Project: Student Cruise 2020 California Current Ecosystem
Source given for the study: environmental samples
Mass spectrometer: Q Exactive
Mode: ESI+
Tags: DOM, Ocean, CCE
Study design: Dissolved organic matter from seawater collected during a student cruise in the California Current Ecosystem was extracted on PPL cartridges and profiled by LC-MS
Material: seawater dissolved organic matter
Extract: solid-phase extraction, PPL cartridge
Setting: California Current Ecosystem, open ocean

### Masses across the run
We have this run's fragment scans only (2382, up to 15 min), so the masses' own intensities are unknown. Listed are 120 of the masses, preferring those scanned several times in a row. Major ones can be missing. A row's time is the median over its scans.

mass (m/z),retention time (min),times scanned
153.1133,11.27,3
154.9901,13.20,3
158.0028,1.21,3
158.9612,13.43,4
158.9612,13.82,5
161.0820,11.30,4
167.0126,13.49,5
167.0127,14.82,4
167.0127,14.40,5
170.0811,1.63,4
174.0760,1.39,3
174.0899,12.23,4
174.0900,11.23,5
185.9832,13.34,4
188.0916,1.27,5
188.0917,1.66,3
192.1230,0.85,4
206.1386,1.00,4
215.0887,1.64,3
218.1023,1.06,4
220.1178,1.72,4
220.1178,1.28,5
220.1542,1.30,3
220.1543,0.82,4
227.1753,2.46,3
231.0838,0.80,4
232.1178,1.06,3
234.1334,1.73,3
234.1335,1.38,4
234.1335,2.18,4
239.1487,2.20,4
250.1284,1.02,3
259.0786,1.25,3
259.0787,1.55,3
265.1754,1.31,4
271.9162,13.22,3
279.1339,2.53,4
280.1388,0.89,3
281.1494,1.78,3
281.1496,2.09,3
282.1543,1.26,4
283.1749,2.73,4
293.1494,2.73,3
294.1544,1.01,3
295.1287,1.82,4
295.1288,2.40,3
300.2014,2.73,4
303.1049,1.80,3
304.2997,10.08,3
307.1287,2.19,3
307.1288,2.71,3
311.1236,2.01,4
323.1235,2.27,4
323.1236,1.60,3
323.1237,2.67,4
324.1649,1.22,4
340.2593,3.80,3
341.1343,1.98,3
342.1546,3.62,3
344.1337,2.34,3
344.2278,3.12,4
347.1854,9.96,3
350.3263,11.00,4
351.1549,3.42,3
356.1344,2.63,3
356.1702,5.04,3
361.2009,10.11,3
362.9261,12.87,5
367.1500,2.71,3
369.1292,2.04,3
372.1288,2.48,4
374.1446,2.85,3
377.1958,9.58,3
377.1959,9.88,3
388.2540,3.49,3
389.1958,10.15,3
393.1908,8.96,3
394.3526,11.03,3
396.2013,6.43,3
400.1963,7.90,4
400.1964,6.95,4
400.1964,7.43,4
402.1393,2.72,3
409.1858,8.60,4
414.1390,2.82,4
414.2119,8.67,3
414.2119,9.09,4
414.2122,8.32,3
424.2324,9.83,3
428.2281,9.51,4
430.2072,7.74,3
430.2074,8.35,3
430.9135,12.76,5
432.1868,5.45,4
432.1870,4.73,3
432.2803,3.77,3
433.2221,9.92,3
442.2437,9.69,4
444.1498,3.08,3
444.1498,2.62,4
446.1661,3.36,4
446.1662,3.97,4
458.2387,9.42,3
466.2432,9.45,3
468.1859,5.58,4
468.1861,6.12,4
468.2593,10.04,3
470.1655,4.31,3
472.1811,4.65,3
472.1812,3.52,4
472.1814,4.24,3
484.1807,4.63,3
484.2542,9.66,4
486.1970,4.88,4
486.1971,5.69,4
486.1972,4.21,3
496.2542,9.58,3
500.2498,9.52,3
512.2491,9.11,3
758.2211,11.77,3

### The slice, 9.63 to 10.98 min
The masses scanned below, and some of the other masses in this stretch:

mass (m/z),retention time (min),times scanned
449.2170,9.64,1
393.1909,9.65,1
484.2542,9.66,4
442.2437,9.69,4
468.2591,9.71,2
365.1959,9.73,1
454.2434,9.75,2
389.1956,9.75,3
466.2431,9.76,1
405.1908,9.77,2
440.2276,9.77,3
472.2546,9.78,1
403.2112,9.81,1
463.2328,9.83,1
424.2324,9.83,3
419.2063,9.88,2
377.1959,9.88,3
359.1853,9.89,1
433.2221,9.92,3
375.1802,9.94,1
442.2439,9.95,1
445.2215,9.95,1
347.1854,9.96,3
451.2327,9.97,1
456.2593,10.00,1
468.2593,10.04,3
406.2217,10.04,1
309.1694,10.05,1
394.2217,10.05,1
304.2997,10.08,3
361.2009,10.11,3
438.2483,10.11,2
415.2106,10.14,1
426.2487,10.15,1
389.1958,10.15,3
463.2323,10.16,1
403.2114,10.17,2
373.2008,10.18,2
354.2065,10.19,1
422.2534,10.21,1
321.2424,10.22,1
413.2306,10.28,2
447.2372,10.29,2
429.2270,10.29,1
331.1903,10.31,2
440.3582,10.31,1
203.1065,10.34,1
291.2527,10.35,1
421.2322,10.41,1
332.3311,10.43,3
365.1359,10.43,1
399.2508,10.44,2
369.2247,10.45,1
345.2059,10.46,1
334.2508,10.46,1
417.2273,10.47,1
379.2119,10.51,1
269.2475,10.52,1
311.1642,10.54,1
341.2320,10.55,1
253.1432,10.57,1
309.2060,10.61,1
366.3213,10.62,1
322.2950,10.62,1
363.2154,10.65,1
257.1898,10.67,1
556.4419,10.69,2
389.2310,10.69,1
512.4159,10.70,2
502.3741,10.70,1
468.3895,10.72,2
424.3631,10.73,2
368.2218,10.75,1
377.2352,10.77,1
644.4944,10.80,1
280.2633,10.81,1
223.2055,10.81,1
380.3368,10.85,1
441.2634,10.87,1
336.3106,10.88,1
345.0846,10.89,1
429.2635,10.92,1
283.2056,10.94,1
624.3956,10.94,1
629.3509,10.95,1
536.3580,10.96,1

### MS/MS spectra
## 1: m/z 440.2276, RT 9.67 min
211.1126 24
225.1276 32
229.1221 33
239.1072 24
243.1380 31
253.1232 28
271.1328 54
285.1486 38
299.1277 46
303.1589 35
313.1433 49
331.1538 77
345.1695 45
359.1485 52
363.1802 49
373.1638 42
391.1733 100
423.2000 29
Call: Ion C22H34NO8+, likely [M+NH4]+ of C22H30O8; structure open.

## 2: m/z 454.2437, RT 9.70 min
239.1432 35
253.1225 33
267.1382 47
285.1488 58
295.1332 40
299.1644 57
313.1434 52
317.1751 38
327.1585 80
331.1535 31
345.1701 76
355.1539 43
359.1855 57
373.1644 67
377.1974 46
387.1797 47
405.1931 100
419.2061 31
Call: Ion C23H36NO8+, likely [M+NH4]+ of C23H32O8; structure open.

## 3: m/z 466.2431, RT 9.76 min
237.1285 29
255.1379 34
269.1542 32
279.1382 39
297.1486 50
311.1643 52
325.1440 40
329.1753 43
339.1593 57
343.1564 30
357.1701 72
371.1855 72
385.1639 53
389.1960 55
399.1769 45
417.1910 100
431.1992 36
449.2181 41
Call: Ion C24H36NO8+, likely [M+NH4]+ of C24H32O8; structure open. Confidence 0.96.
Peaks: 449.2181 C24H33O8+ (NH3 lost); 417.1910 C23H29O7+; 389.1960 C22H29O6+ (C2H7NO2 lost); 371.1855 C22H27O5+; 357.1701 C21H25O5+; 339.1593 C21H23O4+; 329.1753 C20H25O4+; 269.1542 C18H21O2+; 255.1379 C17H19O2+; 237.1285 C17H17O+

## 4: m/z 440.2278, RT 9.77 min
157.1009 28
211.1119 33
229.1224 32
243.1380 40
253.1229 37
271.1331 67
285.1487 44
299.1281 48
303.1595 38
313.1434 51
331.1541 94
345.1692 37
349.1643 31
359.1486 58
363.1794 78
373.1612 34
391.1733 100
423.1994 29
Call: Ion C22H34NO8+, likely [M+NH4]+ of C22H30O8; structure open.

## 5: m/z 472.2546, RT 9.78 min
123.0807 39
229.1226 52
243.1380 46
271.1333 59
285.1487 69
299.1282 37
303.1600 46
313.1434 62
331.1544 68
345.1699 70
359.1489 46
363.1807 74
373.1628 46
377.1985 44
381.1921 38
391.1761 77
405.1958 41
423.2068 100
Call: Ion C23H38NO9+, likely [M+NH4]+ of C23H34O9; structure open. Confidence 0.91.
Peaks: 391.1761 C21H27O7+; 381.1921 C20H29O7+ (C3H9NO2 lost); 363.1807 C20H27O6+; 359.1489 C20H23O6+; 345.1699 C20H25O5+; 243.1380 C16H19O2+; 229.1226 C15H17O2+; 123.0807 C8H11O+

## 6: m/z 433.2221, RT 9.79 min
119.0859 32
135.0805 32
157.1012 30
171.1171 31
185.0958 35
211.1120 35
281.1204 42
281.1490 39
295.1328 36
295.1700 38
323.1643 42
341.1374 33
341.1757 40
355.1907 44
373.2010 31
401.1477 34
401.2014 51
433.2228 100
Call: Ion formula probably C24H33O7+. Confidence 0.72.
Peaks: 433.2228 C24H33O7+ (precursor); 373.2010 C22H29O5+ (C2H4O2 lost); 355.1907 C22H27O4+ (C2H6O3 lost); 341.1757 C21H25O4+ (C3H8O3 lost); 323.1643 C21H23O3+; 295.1700 C20H23O2+; 211.1120 C15H15O+; 185.0958 C13H13O+; 171.1171 C13H15+; 157.1012 C12H13+; 135.0805 C9H11O+; 119.0859 C9H11+

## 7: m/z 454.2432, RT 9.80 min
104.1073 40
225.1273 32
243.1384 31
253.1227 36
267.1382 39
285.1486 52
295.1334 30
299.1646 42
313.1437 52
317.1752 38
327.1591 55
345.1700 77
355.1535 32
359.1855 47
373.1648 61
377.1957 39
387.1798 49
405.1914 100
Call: Ion formula C23H36NO8+; adduct and structure open. Confidence 1.00.
Peaks: 405.1914 C22H29O7+; 373.1648 C21H25O6+; 359.1855 C21H27O5+; 345.1700 C20H25O5+; 327.1591 C20H23O4+; 317.1752 C19H25O4+; 243.1384 C16H19O2+; 225.1273 C16H17O+

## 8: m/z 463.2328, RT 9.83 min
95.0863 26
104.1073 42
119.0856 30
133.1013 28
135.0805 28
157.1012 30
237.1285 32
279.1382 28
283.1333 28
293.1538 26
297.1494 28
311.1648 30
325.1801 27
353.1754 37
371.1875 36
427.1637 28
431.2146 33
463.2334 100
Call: Ion formula C25H35O8+; adduct and structure open. A better scan would help confirm this. Confidence 0.92.
Peaks: 463.2334 C25H35O8+ (precursor); 371.1875 C22H27O5+ (C3H8O3 lost); 353.1754 C22H25O4+; 325.1801 C21H25O3+; 311.1648 C20H23O3+; 297.1494 C19H21O3+; 283.1333 C18H19O3+; 237.1285 C17H17O+; 157.1012 C12H13+; 135.0805 C9H11O+; 133.1013 C10H13+; 119.0856 C9H11+; 95.0863 C7H11+

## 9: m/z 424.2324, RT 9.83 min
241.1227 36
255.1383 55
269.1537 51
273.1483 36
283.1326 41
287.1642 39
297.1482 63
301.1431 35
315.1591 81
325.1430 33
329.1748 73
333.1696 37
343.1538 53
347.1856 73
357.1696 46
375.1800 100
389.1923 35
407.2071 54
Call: Ion C22H34NO7+, likely [M+NH4]+ of C22H30O7; structure open.

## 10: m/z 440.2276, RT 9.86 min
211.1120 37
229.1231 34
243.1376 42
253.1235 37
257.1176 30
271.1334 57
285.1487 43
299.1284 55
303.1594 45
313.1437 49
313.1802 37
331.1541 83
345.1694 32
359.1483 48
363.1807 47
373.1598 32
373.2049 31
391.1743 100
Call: Ion C22H34NO8+, likely [M+NH4]+ of C22H30O8; structure open.

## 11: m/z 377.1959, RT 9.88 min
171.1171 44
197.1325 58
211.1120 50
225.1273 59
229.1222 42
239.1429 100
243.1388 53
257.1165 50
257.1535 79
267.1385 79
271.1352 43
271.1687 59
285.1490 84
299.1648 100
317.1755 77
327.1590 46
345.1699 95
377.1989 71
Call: Ion C21H29O6+, likely [M+H]+ of C21H28O6; structure open. Confidence 0.88.
Peaks: 377.1989 C21H29O6+ (precursor); 345.1699 C20H25O5+ (CH4O lost); 317.1755 C19H25O4+ (C2H4O2 lost); 299.1648 C19H23O3+ (C2H6O3 lost); 285.1490 C18H21O3+ (C3H8O3 lost); 267.1385 C18H19O2+; 257.1535 C17H21O2+; 243.1388 C16H19O2+; 239.1429 C17H19O+; 229.1222 C15H17O2+; 225.1273 C16H17O+; 211.1120 C15H15O+; 197.1325 C15H17+; 171.1171 C13H15+

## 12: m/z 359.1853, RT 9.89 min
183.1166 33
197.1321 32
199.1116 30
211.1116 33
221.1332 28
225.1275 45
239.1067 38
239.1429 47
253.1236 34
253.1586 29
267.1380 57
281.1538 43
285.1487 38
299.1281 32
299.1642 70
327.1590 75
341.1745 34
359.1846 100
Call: Elutes with scan 11, and together they fit one molecule, C21H28O6, as [M+H]+ there and [M+H-H2O]+ here. The ion is then C21H27O5+.
Peaks: 359.1846 C21H27O5+ (precursor); 327.1590 C20H23O4+ (CH4O lost); 299.1642 C19H23O3+ (C2H4O2 lost); 299.1281 C18H19O4+ (C3H8O lost); 285.1487 C18H21O3+ (C3H6O2 lost); 281.1538 C19H21O2+ (C2H6O3 lost); 267.1380 C18H19O2+ (C3H8O3 lost); 253.1586 C18H21O+; 253.1236 C17H17O2+; 239.1429 C17H19O+; 239.1067 C16H15O2+; 225.1275 C16H17O+; 221.1332 C17H17+; 211.1116 C15H15O+; 199.1116 C14H15O+; 183.1166 C14H15+

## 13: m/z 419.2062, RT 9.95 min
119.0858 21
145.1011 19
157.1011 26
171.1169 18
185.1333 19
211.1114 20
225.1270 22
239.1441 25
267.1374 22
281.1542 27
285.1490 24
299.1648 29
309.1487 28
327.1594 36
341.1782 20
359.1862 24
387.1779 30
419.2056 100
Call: Ion formula C23H31O7+; adduct and structure open. Confidence 1.00.
Peaks: 419.2056 C23H31O7+ (precursor); 359.1862 C21H27O5+ (C2H4O2 lost); 327.1594 C20H23O4+ (C3H8O3 lost); 309.1487 C20H21O3+; 299.1648 C19H23O3+; 285.1490 C18H21O3+; 281.1542 C19H21O2+; 239.1441 C17H19O+; 185.1333 C14H17+; 171.1169 C13H15+; 157.1011 C12H13+; 145.1011 C11H13+; 119.0858 C9H11+

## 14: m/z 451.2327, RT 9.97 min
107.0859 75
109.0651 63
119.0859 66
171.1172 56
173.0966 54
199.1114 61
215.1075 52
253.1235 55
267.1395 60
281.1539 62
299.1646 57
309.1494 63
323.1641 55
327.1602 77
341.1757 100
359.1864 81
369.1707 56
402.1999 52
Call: Ion formula probably C24H35O8+. Confidence 0.59.
Peaks: 369.1707 C22H25O5+; 359.1864 C21H27O5+ (C3H8O3 lost); 341.1757 C21H25O4+; 299.1646 C19H23O3+; 215.1075 C14H15O2+; 199.1114 C14H15O+; 173.0966 C12H13O+; 171.1172 C13H15+; 119.0859 C9H11+; 109.0651 C7H9O+; 107.0859 C8H11+

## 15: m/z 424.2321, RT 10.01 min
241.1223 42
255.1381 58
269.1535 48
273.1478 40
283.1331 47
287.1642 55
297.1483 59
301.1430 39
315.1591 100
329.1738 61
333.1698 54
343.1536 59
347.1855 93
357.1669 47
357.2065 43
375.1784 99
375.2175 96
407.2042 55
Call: Ion formula probably C22H34NO7+. This ion alone may not settle the call.

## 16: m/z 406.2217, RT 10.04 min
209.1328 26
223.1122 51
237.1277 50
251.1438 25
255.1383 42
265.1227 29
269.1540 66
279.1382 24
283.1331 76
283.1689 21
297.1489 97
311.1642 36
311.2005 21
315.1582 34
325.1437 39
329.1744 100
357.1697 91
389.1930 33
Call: Ion C22H32NO6+, likely [M+NH4]+ of C22H28O6; structure open. Confidence 0.82.
Peaks: 357.1697 C21H25O5+; 325.1437 C20H21O4+; 311.1642 C20H23O3+; 297.1489 C19H21O3+; 279.1382 C19H19O2+; 269.1540 C18H21O2+; 255.1383 C17H19O2+; 223.1122 C16H15O+; 209.1328 C16H17+

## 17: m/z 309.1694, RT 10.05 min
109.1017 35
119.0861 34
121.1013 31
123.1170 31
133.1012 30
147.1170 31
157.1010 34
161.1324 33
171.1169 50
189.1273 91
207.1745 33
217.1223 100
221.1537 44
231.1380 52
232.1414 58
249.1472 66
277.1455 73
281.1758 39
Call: Ion formula C17H25O5+; adduct and structure open. Confidence 1.00.
Peaks: 281.1758 C16H25O4+ (CO lost); 231.1380 C15H19O2+ (C2H6O3 lost); 221.1537 C14H21O2+ (C3H4O3 lost); 217.1223 C14H17O2+ (C3H8O3 lost); 207.1745 C14H23O+; 189.1273 C13H17O+; 171.1169 C13H15+; 161.1324 C12H17+; 157.1010 C12H13+; 147.1170 C11H15+; 133.1012 C10H13+; 123.1170 C9H15+; 121.1013 C9H13+; 119.0861 C9H11+; 109.1017 C8H13+

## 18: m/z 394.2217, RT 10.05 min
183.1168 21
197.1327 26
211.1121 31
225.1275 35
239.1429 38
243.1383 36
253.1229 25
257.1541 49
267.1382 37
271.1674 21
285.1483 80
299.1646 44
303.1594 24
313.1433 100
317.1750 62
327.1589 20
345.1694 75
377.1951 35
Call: Ion C21H32NO6+, likely [M+NH4]+ of C21H28O6; structure open.

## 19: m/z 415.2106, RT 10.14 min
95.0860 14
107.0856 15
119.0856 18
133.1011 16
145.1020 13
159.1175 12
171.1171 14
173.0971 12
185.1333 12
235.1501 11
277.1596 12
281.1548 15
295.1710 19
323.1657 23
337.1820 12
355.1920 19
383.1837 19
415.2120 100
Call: Ion formula probably C24H31O6+. Confidence 0.79.
Peaks: 415.2120 C24H31O6+ (precursor); 355.1920 C22H27O4+ (C2H4O2 lost); 337.1820 C22H25O3+ (C2H6O3 lost); 323.1657 C21H23O3+ (C3H8O3 lost); 295.1710 C20H23O2+; 281.1548 C19H21O2+; 277.1596 C20H21O+; 185.1333 C14H17+; 173.0971 C12H13O+; 171.1171 C13H15+; 159.1175 C12H15+; 145.1020 C11H13+; 133.1011 C10H13+; 119.0856 C9H11+; 107.0856 C8H11+; 95.0860 C7H11+

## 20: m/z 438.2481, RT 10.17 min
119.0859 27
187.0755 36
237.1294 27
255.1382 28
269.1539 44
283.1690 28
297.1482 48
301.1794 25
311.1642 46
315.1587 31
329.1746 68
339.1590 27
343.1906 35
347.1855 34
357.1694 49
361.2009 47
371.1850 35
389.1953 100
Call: Ion C23H36NO7+, likely [M+NH4]+ of C23H32O7; structure open. Confidence 0.98.
Peaks: 361.2009 C21H29O5+ (C2H7NO2 lost); 347.1855 C20H27O5+ (C3H9NO2 lost); 343.1906 C21H27O4+; 339.1590 C21H23O4+; 311.1642 C20H23O3+; 187.0755 C12H11O2+; 119.0859 C9H11+

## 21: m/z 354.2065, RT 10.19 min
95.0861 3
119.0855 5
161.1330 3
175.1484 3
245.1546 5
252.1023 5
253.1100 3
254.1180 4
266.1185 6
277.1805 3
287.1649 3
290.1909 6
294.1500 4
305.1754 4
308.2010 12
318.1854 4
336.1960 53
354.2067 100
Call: Ion formula C22H28NO3+; adduct and structure open. Confidence 1.00.
Peaks: 354.2067 C22H28NO3+ (precursor); 336.1960 C22H26NO2+ (H2O lost); 318.1854 C22H24NO+ (2 H2O lost); 308.2010 C21H26NO+ (CH2O2 lost); 294.1500 C19H20NO2+ (C3H8O lost); 290.1909 C21H24N+ (CH2O2 + H2O lost); 287.1649 C18H23O3+ (C4H5N lost); 277.1805 C17H25O3+ (C5H3N lost); 266.1185 C17H16NO2+ (C5H12O lost); 254.1180 C16H16NO2+; 252.1023 C16H14NO2+; 245.1546 C16H21O2+; 175.1484 C13H19+; 161.1330 C12H17+; 119.0855 C9H11+; 95.0861 C7H11+

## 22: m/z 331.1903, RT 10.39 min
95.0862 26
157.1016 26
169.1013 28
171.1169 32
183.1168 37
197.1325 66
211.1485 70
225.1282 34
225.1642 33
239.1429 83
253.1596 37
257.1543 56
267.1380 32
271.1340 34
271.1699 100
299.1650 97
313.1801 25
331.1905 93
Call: Ion formula C20H27O4+; adduct and structure open. Confidence 1.00.
Peaks: 331.1905 C20H27O4+ (precursor); 313.1801 C20H25O3+ (H2O lost); 299.1650 C19H23O3+ (CH4O lost); 271.1699 C18H23O2+ (C2H4O2 lost); 271.1340 C17H19O3+ (C3H8O lost); 267.1380 C18H19O2+; 257.1543 C17H21O2+ (C3H6O2 lost); 253.1596 C18H21O+ (C2H6O3 lost); 239.1429 C17H19O+ (C3H8O3 lost); 225.1642 C17H21+; 225.1282 C16H17O+; 211.1485 C16H19+; 197.1325 C15H17+; 183.1168 C14H15+; 171.1169 C13H15+; 169.1013 C13H13+; 157.1016 C12H13+; 95.0862 C7H11+

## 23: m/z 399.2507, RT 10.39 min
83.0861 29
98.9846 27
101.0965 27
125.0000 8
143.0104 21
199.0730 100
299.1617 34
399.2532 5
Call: Neutral formula C18H39O7P ([M+H]+); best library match Tri(butoxyethyl)phosphate, SMILES CCCCOCCOP(=O)(OCCOCCCC)OCCOCCCC.
Peaks: 399.2532 C18H40O7P+ (precursor); 199.0730 C6H16O5P+; 143.0104 C2H8O5P+; 125.0000 C2H6O4P+; 101.0965 C6H13O+; 98.9846 H4O4P+; 83.0861 C6H11+

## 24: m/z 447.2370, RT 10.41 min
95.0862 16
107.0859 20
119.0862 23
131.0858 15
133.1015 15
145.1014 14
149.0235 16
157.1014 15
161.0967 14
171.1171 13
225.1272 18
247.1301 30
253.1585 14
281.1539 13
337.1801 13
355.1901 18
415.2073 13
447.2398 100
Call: Ion formula probably C25H35O7+. Confidence 0.57.
Peaks: 447.2398 C25H35O7+ (precursor); 337.1801 C22H25O3+; 281.1539 C19H21O2+; 225.1272 C16H17O+; 171.1171 C13H15+; 161.0967 C11H13O+; 157.1014 C12H13+; 149.0235 C8H5O3+; 145.1014 C11H13+; 133.1015 C10H13+; 131.0858 C10H11+; 119.0862 C9H11+; 107.0859 C8H11+; 95.0862 C7H11+

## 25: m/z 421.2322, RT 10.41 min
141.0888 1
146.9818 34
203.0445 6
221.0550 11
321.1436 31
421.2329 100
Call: Elutes with scan 23, and the two masses fit one molecule, C18H39O7P, as [M+H]+ there and [M+Na]+ here. That would make the ion C18H39NaO7P+.
Peaks: 421.2329 C18H39NaO7P+ (precursor); 221.0550 C6H15NaO5P+; 203.0445 C6H13NaO4P+; 146.9818 C2H5NaO4P+; 141.0888 C6H14NaO2+
Structure candidates for C18H39O7P [M+Na]+, most likely first: 17% Tri(butoxyethyl)phosphate, CCCCOCCOP(=O)(OCCOCCCC)OCCOCCCC; 83% something else

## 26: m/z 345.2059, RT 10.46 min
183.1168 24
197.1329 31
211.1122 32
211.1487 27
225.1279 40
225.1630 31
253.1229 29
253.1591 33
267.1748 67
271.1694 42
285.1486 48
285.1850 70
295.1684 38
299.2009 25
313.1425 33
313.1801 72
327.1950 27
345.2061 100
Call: Ion formula C21H29O4+; adduct and structure open. Confidence 1.00.
Peaks: 345.2061 C21H29O4+ (precursor); 313.1801 C20H25O3+ (CH4O lost); 299.2009 C20H27O2+ (CH2O2 lost); 285.1850 C19H25O2+ (C2H4O2 lost); 285.1486 C18H21O3+ (C3H8O lost); 271.1694 C18H23O2+ (C3H6O2 lost); 267.1748 C19H23O+ (C2H6O3 lost); 253.1591 C18H21O+ (C3H8O3 lost); 225.1279 C16H17O+; 211.1487 C16H19+; 211.1122 C15H15O+; 197.1329 C15H17+; 183.1168 C14H15+

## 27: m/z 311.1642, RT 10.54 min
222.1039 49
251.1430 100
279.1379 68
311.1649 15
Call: Ion formula C20H23O3+; adduct and structure open. Confidence 0.99.
Peaks: 311.1649 C20H23O3+ (precursor); 279.1379 C19H19O2+ (CH4O lost); 251.1430 C18H19O+ (C2H4O2 lost); 222.1039 C16H14O+•

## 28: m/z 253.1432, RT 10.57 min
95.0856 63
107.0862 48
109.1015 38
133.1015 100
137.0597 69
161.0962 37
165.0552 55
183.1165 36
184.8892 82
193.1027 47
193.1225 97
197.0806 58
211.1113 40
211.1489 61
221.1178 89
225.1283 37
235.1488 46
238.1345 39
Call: Ion formula C14H21O4+; adduct and structure open. Confidence 0.94.
Peaks: 221.1178 C13H17O3+ (CH4O lost); 197.0806 C10H13O4+ (C4H8 lost); 193.1225 C12H17O2+ (C2H4O2 lost); 165.0552 C9H9O3+ (C5H12O lost); 161.0962 C11H13O+ (C3H8O3 lost); 137.0597 C8H9O2+; 133.1015 C10H13+; 109.1015 C8H13+; 107.0862 C8H11+; 95.0856 C7H11+
Structure candidates for C14H20O4 [M+H]+, most likely first: 32% dimethyl adamantane-1,3-dicarboxylate, COC(=O)C12CC3CC(C1)CC(C(=O)OC)(C3)C2; 8% (3-acetyloxy-1-adamantyl) acetate, CC(=O)OC12CC3CC(C1)CC(OC(C)=O)(C3)C2; 5% methyl 3-acetyloxyadamantane-1-carboxylate, COC(=O)C12CC3CC(CC(OC(C)=O)(C3)C1)C2; 55% something else

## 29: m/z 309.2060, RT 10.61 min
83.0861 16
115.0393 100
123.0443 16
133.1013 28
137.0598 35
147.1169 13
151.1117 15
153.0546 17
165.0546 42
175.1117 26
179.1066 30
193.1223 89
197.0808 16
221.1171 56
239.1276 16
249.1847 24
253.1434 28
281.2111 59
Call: Ion formula C18H29O4+; adduct and structure open. Confidence 1.00.
Peaks: 281.2111 C17H29O3+ (CO lost); 253.1434 C14H21O4+ (C4H8 lost); 249.1847 C16H25O2+ (C2H4O2 lost); 239.1276 C13H19O4+ (C5H10 lost); 221.1171 C13H17O3+ (C5H12O lost); 197.0808 C10H13O4+; 193.1223 C12H17O2+; 179.1066 C11H15O2+; 175.1117 C12H15O+; 165.0546 C9H9O3+; 153.0546 C8H9O3+; 151.1117 C10H15O+; 147.1169 C11H15+; 137.0598 C8H9O2+; 133.1013 C10H13+; 123.0443 C7H7O2+; 115.0393 C5H7O3+; 83.0861 C6H11+

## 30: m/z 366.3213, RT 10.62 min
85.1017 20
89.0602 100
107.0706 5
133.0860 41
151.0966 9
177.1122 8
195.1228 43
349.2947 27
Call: Ion C19H44NO5+, likely [M+NH4]+ of C19H40O5; structure open. Confidence 0.99. Likely class: Organooxygen compounds.
Peaks: 195.1228 C8H19O5+; 151.0966 C6H15O4+; 107.0706 C4H11O3+; 85.1017 C6H13+
Structure candidates for C19H40O5 [M+NH4]+, most likely first: 49% 2-[2-[2-(2-undecoxyethoxy)ethoxy]ethoxy]ethanol, CCCCCCCCCCCOCCOCCOCCOCCO; 51% something else

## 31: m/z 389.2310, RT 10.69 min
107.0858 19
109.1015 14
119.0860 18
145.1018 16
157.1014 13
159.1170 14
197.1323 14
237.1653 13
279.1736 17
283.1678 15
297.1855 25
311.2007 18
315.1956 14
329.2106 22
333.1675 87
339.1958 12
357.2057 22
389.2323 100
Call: Losses from the precursor: CH4O to 357.2057, C2H4O2 to 329.2106. By mass alone: 159.1170 C12H15+, 157.1014 C12H13+, 145.1018 C11H13+, 119.0860 C9H11+, 109.1015 C8H13+, 107.0858 C8H11+.

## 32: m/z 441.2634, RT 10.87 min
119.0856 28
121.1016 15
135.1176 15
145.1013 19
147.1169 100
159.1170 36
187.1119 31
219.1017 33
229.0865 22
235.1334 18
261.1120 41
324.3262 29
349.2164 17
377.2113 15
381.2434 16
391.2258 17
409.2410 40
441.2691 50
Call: Losses from the precursor: C2H4O2 to 381.2434. By mass alone: 159.1170 C12H15+, 147.1169 C11H15+, 145.1013 C11H13+, 135.1176 C10H15+, 121.1016 C9H13+, 119.0856 C9H11+.

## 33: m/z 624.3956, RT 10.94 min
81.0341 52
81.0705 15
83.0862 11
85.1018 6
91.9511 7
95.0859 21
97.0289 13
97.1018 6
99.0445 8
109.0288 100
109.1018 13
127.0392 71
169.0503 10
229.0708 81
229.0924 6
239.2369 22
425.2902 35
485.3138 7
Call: [M+NH4]+ of C30H54O12; a weak lead is CCCCCCCCCCCCCCCC(=O)OC1C(O)C(COC(C)=O)OC(OCC(O)C(O)CO)C1OC(C)=O or something close to it. Confidence 0.52.
Peaks: 239.2369 C16H31O+; 229.0924 C7H17O8+; 229.0708 C10H13O6+; 169.0503 C8H9O4+; 127.0392 C6H7O3+; 109.1018 C8H13+; 109.0288 C6H5O2+; 99.0445 C5H7O2+; 97.1018 C7H13+; 97.0289 C5H5O2+; 95.0859 C7H11+; 85.1018 C6H13+; 83.0862 C6H11+; 81.0705 C6H9+; 81.0341 C5H5O+
Structure candidates for C30H54O12 [M+NH4]+, most likely first: 9% CCCCCCCCCCCCCCCC(=O)OC1C(O)C(COC(C)=O)OC(OCC(O)C(O)CO)C1OC(C)=O; 3% CCCCCCCCCCCCCCCC(=O)OC1C(OC(C)=O)C(CO)OC(OCC(O)C(O)CO)C1OC(C)=O (in silico); 88% something else

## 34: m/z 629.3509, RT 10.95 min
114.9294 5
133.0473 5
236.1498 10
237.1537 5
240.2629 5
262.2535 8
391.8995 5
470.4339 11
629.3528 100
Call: Appears at about the same time as scan 33, and together they fit one molecule, C30H54O12, as [M+NH4]+ there and [M+Na]+ here. That would make the ion C30H54NaO12+.

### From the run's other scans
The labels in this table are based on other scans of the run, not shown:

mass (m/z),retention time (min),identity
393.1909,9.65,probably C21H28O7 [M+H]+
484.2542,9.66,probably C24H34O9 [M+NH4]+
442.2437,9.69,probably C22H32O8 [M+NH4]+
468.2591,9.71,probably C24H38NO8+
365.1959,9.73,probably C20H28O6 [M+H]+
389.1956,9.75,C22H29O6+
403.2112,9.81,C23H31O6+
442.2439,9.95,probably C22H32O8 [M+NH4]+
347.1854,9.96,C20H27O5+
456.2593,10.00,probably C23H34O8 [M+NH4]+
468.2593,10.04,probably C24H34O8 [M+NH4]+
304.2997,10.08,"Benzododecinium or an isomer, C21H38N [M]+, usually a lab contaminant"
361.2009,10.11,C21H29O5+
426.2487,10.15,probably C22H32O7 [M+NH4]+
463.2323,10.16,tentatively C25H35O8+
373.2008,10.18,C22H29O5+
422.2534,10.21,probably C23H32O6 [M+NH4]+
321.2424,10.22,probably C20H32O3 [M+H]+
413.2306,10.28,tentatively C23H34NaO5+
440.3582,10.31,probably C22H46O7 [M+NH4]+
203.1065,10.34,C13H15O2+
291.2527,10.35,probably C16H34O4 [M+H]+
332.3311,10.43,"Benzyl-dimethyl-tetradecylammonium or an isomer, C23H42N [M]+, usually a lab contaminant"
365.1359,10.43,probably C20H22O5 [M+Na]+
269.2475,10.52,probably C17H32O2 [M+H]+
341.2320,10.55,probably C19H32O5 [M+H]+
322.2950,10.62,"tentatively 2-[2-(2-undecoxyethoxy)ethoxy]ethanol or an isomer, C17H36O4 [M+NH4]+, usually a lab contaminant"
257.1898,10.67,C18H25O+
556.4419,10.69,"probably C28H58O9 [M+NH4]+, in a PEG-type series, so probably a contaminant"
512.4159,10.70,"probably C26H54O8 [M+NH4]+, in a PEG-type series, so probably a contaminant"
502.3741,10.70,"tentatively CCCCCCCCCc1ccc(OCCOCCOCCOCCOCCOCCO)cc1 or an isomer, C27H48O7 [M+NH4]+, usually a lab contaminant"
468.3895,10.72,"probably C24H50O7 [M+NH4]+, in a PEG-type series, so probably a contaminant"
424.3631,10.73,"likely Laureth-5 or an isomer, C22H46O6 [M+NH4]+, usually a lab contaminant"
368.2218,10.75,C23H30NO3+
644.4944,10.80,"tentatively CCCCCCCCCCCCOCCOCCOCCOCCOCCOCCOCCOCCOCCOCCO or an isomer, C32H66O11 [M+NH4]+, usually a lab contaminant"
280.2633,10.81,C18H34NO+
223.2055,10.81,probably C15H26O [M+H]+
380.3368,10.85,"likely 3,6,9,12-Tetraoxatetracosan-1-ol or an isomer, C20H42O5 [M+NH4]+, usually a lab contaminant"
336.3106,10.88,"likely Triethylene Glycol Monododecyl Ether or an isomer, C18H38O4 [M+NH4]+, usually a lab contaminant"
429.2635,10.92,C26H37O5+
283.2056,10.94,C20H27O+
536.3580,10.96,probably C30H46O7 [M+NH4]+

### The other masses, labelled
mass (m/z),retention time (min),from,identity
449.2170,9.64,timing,probably [M+H-H2O]+ of the molecule that gives 484.2542 (C24H34O9)
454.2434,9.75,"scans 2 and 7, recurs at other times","probably C23H32O8 [M+NH4]+ (perhaps background, or a peak's tail)"
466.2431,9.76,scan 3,probably C24H32O8 [M+NH4]+
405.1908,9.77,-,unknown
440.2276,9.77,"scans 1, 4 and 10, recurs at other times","probably C22H30O8 [M+NH4]+ (perhaps background, or a peak's tail)"
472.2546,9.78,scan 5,probably C23H34O9 [M+NH4]+
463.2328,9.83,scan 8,probably C25H35O8+
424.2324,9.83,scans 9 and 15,probably C22H30O7 [M+NH4]+
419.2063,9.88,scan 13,C23H31O7+
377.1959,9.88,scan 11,probably C21H28O6 [M+H]+
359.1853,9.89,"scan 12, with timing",probably [M+H-H2O]+ of the molecule that gives 377.1959 (C21H28O6)
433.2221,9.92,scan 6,tentatively C24H33O7+
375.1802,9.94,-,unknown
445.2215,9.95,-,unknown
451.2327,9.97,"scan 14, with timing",probably [M+H]+ of the molecule that gives 468.2593 (C24H34O8)
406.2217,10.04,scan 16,probably C22H28O6 [M+NH4]+
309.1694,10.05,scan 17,C17H25O5+
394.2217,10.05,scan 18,probably C21H28O6 [M+NH4]+
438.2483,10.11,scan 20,probably C23H32O7 [M+NH4]+
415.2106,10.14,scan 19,tentatively C24H31O6+
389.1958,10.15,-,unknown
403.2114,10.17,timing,probably [M+H-H2O]+ of the molecule that gives 438.2483 (C23H32O7)
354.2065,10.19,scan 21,C22H28NO3+
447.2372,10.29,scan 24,tentatively C25H35O7+
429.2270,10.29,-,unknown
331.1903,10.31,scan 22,C20H27O4+
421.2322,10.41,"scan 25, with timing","probably [M+Na]+ of the molecule that gives 399.2508 (putatively Tri(butoxyethyl)phosphate), usually a lab contaminant"
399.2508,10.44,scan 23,"putatively Tri(butoxyethyl)phosphate, C18H39O7P [M+H]+, usually a lab contaminant"
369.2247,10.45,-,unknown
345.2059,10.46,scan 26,C21H29O4+
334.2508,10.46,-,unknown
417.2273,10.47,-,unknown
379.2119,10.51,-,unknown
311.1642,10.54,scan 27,C20H23O3+
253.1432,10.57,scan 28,C14H21O4+
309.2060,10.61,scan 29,C18H29O4+
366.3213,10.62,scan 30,probably C19H40O5 [M+NH4]+
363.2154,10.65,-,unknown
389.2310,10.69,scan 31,unknown
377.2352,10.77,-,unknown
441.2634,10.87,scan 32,unknown
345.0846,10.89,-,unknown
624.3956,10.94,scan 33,"tentatively CCCCCCCCCCCCCCCC(=O)OC1C(O)C(COC(C)=O)OC(OCC(O)C(O)CO)C1OC(C)=O or an isomer, C30H54O12 [M+NH4]+"
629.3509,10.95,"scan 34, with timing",probably [M+Na]+ of the molecule that gives 624.3956 (C30H54O12)

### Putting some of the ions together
- At 9.66 min, 2 masses probably come from one molecule, C24H34O9: 484.2542 [M+NH4]+ and 449.2170 [M+H-H2O]+.
- At 9.88 min, 2 masses probably come from one molecule, C21H28O6: 377.1959 [M+H]+ and 359.1853 [M+H-H2O]+.
- At 10.04 min, 2 masses probably come from one molecule, C24H34O8: 468.2593 [M+NH4]+ and 451.2327 [M+H]+.
- At 10.11 min, 2 masses probably come from one molecule, C23H32O7: 438.2483 [M+NH4]+ and 403.2114 [M+H-H2O]+.
- At 10.44 min, 2 masses probably come from one molecule, putatively Tri(butoxyethyl)phosphate (C18H39O7P), usually a lab contaminant: 399.2508 [M+H]+ and 421.2322 [M+Na]+.
- At 10.94 min, 2 masses probably come from one molecule, tentatively CCCCCCCCCCCCCCCC(=O)OC1C(O)C(COC(C)=O)OC(OCC(O)C(O)CO)C1OC(C)=O or an isomer (C30H54O12): 624.3956 [M+NH4]+ and 629.3509 [M+Na]+.